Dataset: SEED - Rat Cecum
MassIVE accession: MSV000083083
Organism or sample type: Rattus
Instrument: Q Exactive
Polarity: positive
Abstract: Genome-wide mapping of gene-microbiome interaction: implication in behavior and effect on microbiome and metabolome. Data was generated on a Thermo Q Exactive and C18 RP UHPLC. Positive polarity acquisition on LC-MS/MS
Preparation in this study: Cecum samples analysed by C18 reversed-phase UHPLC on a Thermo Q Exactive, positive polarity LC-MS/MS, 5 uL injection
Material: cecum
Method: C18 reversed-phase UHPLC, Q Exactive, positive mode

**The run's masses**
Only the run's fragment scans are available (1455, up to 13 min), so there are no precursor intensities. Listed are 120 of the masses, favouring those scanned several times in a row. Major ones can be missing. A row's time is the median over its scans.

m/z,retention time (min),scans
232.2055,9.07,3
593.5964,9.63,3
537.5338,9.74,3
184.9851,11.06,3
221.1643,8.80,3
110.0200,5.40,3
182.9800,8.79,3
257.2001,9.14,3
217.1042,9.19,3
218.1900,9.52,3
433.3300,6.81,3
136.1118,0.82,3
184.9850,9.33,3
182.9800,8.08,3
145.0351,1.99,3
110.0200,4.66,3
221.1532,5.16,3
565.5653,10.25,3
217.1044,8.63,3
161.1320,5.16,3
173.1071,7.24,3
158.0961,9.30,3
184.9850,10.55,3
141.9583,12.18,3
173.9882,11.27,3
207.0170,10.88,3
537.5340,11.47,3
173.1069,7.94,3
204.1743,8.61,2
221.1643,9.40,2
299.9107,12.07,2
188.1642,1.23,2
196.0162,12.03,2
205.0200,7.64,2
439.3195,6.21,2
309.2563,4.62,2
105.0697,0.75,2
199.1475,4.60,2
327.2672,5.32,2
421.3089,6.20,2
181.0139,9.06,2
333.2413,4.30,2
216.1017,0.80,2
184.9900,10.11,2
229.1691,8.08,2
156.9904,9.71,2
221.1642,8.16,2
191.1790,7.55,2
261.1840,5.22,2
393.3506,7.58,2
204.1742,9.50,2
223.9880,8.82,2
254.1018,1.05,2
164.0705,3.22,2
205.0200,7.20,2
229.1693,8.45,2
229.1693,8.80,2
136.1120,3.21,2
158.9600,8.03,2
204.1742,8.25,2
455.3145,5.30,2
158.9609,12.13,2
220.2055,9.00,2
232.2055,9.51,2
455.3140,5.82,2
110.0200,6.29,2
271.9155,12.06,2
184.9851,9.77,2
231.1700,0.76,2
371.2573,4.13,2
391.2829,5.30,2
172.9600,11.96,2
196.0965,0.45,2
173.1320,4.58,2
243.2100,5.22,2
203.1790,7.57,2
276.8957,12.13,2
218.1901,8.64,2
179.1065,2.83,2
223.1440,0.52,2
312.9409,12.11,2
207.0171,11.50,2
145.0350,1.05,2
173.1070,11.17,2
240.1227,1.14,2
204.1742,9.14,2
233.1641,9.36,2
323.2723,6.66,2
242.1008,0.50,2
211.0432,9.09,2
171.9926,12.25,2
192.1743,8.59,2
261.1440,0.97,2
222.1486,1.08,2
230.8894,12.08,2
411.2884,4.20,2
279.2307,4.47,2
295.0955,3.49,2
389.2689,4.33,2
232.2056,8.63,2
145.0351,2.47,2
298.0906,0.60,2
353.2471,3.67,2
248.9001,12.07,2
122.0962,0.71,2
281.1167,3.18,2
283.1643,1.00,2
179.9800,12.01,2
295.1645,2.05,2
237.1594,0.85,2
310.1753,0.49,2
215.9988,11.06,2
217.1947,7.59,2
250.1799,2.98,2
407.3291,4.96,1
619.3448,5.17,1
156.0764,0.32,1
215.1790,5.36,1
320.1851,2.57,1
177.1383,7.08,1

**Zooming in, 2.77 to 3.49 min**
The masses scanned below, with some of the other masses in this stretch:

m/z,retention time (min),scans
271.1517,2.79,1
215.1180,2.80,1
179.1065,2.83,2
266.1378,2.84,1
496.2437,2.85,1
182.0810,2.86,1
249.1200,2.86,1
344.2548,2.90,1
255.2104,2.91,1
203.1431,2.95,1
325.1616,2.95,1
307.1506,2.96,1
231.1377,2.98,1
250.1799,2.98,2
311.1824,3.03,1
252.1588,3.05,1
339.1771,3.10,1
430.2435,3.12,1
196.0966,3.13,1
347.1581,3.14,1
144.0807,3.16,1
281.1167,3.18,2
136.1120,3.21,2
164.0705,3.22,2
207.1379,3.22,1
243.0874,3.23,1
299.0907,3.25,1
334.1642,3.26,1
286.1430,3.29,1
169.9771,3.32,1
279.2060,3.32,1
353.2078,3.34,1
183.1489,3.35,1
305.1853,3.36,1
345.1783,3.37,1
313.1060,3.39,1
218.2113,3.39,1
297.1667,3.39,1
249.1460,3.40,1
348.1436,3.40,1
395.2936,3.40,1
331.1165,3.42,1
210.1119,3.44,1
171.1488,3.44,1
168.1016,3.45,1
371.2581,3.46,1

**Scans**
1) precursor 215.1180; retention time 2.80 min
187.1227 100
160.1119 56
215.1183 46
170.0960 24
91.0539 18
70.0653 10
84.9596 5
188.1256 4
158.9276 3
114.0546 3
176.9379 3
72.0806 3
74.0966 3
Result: The ion is C13H15N2O+.
Fragment ions:
  m/z 70.0653 C4H8N+
  m/z 91.0539 C7H7+
  m/z 160.1119 C11H14N+ (loss of C2HNO)
  m/z 170.0960 C12H12N+ (loss of CH3NO)
  m/z 187.1227 C12H15N2+ (loss of CO)
  m/z 215.1183 precursor

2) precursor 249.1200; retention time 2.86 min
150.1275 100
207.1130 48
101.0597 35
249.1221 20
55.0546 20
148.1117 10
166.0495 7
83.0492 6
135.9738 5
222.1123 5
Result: [M+Na]+ of C11H18N2O3; best candidate, uncertain: pentobarbital, CCCC(C)C1(CC)C(=O)NC(=O)NC1=O. This ion alone may not settle the call.
Fragment ions:
  m/z 55.0546 C4H7+
  m/z 83.0492 C5H7O+
  m/z 101.0597 C5H9O2+
  m/z 148.1117 C10H14N+
  m/z 150.1275 C10H16N+ (loss of CH2NNaO3)
  m/z 166.0495 C8H8NO3+
  m/z 207.1130 C11H15N2O2+
  m/z 249.1221 precursor

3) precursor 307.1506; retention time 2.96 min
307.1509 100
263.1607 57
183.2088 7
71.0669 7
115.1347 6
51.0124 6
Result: The ion is C15H24NaO5+.
Fragment ions:
  m/z 263.1607 C14H24NaO3+ (loss of CO2)
  m/z 307.1509 precursor

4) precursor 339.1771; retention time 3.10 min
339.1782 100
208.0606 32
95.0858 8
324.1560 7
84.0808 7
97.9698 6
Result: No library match. No confident formula. Low-mass fragments fit 95.0858 C7H11+, 84.0808 C5H10N+.

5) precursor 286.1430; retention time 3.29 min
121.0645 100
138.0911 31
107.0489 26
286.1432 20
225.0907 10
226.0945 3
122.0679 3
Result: [M+H]+ of C17H19NO3, probably 3-(4-hydroxyphenyl)-N-[2-(4-hydroxyphenyl)ethyl]propanamide, O=C(CCc1ccc(O)cc1)NCCc1ccc(O)cc1.
Fragment ions:
  m/z 107.0489 C7H7O+ hydroxybenzyl
  m/z 121.0645 C8H9O+ (*CCc1ccc(O)cc1)
  m/z 138.0911 C8H12NO+ (*NCCc1ccc(O)cc1)
  m/z 225.0907 C15H13O2+ (loss of C2H7NO)
  m/z 286.1432 precursor
Ranked candidates for C17H19NO3 [M+H]+:
  3-(4-hydroxyphenyl)-N-[2-(4-hydroxyphenyl)ethyl]propanamide, O=C(CCc1ccc(O)cc1)NCCc1ccc(O)cc1: 0.72
  other: 0.28

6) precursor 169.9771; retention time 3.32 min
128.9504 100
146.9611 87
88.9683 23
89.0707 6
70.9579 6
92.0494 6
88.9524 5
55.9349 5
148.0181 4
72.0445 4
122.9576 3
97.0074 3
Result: Reads as inorganic or metal-containing ion.

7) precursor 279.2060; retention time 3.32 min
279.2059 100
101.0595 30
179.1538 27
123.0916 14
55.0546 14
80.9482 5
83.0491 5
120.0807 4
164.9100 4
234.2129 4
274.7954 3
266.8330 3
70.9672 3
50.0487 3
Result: Best ion formula, uncertain: C16H27N2O2+.
Fragment ions:
  m/z 55.0546 C4H7+
  m/z 83.0491 C5H7O+
  m/z 101.0595 C5H9O2+
  m/z 120.0807 C8H10N+
  m/z 123.0916 C7H11N2+
  m/z 179.1538 C11H19N2+
  m/z 279.2059 precursor

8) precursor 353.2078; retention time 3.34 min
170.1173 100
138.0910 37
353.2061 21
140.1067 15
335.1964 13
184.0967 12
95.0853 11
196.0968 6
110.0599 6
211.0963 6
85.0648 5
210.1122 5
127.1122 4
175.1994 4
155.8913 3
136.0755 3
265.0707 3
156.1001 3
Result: The ion is C21H30NaO3+. This ion alone may not settle the call. Much of the strong signal is not assigned to this ion.

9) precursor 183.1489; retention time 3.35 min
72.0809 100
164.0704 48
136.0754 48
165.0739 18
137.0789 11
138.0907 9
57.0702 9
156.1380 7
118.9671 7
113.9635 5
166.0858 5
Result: The ion is C10H19N2O+. Much of the strong signal is not assigned to this ion.

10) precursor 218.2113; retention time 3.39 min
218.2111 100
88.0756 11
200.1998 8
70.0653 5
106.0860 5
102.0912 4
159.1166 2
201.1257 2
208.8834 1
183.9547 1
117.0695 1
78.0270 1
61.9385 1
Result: The ion is C12H28NO2+.
Fragment ions:
  m/z 200.1998 C12H26NO+ (loss of H2O)
  m/z 218.2111 precursor

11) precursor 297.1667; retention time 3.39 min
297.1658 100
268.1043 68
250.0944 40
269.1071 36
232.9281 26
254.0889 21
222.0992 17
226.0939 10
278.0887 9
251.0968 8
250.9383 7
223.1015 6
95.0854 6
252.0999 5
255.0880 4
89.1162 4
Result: Reads as inorganic or metal-containing ion. A better scan would help confirm this.

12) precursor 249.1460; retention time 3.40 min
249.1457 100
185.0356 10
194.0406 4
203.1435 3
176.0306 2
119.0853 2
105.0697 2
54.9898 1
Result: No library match. No confident formula.

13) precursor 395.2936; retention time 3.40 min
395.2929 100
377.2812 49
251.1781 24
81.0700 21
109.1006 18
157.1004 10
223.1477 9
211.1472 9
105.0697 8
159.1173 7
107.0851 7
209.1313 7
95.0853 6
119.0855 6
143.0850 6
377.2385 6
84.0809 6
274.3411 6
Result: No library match. No confident formula. Low-mass fragments fit 157.1004 C12H13+, 143.0850 C11H11+, 119.0855 C9H11+, 109.1006 C8H13+, 107.0851 C8H11+, 105.0697 C8H9+, 95.0853 C7H11+, 84.0809 C5H10N+, 81.0700 C6H9+.

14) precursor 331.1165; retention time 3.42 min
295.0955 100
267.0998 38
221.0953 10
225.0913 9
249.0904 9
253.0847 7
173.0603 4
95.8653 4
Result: C18H19O6+; most likely C18H18O6 as [M+H]+. No structure assigned.
Fragment ions:
  m/z 173.0603 C11H9O2+
  m/z 221.0953 C16H13O+
  m/z 225.0913 C15H13O2+
  m/z 249.0904 C17H13O2+
  m/z 253.0847 C16H13O3+ (loss of C2H6O3)
  m/z 295.0955 C18H15O4+ (loss of 2 H2O)
Ranked candidates for C18H18O6 [M+H]+:
  O=C(O)CCc1ccc(O)c(-c2cc(CCC(=O)O)ccc2O)c1: 0.26
  O=C(O)CCc1ccc(Oc2cc(CCC(=O)O)ccc2O)cc1: 0.08
  other: 0.66

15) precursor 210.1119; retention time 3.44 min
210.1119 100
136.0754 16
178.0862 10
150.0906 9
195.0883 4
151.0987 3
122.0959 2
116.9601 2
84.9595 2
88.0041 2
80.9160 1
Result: C11H16NO3+; most likely C11H15NO3 as [M+H]+. No structure assigned.
Fragment ions:
  m/z 122.0959 C8H12N+ (loss of C3H4O3)
  m/z 136.0754 C8H10NO+ (loss of C3H6O2)
  m/z 150.0906 C9H12NO+ (loss of C2H4O2)
  m/z 151.0987 C9H13NO+•
  m/z 178.0862 C10H12NO2+ (loss of CH4O)
  m/z 195.0883 C10H13NO3+•
  m/z 210.1119 precursor

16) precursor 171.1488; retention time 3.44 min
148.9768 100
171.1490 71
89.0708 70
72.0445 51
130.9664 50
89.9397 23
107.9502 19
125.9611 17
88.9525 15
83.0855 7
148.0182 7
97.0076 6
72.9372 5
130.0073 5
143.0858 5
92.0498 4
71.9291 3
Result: Best ion formula, uncertain: C9H19N2O+.

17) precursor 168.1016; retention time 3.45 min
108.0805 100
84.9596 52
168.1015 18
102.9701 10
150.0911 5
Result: C9H14NO2+; most likely C9H13NO2 as [M+H]+. No structure assigned.
Fragment ions:
  m/z 108.0805 C7H10N+ (loss of C2H4O2)
  m/z 150.0911 C9H12NO+ (loss of H2O)
  m/z 168.1015 precursor

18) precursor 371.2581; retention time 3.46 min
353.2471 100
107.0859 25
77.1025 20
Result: Best ion formula, uncertain: C24H35O3+.
Fragment ions:
  m/z 107.0859 C8H11+
  m/z 353.2471 C24H33O2+ (loss of H2O)

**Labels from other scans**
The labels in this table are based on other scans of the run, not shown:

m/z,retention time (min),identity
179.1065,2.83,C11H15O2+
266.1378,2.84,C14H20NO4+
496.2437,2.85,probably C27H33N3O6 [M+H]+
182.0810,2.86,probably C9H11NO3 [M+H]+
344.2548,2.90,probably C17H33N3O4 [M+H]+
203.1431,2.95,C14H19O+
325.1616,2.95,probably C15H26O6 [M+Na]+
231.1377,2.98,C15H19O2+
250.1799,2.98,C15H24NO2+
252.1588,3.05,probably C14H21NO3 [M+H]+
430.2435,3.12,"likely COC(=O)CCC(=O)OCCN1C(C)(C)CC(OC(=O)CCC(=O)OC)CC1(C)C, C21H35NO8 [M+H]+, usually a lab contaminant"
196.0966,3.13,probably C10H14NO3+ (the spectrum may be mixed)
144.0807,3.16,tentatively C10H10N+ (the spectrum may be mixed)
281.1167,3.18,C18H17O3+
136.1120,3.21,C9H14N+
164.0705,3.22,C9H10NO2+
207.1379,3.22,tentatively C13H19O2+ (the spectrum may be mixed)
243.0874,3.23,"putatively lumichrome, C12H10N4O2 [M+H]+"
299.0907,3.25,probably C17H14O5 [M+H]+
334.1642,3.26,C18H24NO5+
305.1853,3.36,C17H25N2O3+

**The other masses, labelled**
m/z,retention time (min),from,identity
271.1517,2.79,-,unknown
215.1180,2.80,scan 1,C13H15N2O+
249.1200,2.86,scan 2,"tentatively pentobarbital, C11H18N2O3 [M+Na]+"
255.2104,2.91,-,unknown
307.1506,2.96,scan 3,C15H24NaO5+
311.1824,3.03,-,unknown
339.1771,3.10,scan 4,unknown
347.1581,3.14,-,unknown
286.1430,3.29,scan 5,"likely 3-(4-hydroxyphenyl)-N-[2-(4-hydroxyphenyl)ethyl]propanamide, C17H19NO3 [M+H]+"
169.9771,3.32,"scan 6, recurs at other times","probably an inorganic or metal-containing ion (perhaps background, or a peak's tail)"
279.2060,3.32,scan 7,tentatively C16H27N2O2+
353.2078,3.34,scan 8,probably C21H30NaO3+ (the spectrum may be mixed)
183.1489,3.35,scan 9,probably C10H19N2O+ (the spectrum may be mixed)
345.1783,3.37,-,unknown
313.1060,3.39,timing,probably [M+H-H2O]+ of the molecule that gives 331.1165 (C18H18O6)
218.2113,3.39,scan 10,C12H28NO2+
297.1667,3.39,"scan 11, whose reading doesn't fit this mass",unknown
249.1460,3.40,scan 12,unknown
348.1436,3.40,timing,probably [M+NH4]+ of the molecule that gives 331.1165 (C18H18O6)
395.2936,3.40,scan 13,unknown
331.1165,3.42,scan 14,probably C18H18O6 [M+H]+
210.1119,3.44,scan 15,probably C11H15NO3 [M+H]+
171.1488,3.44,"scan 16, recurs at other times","tentatively C9H19N2O+ (perhaps background, or a peak's tail)"
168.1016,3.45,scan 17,probably C9H13NO2 [M+H]+
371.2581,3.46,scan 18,tentatively C24H35O3+

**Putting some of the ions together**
- At 3.42 min, 3 masses probably come from one molecule, C18H18O6: 331.1165 [M+H]+, 348.1436 [M+NH4]+ and 313.1060 [M+H-H2O]+.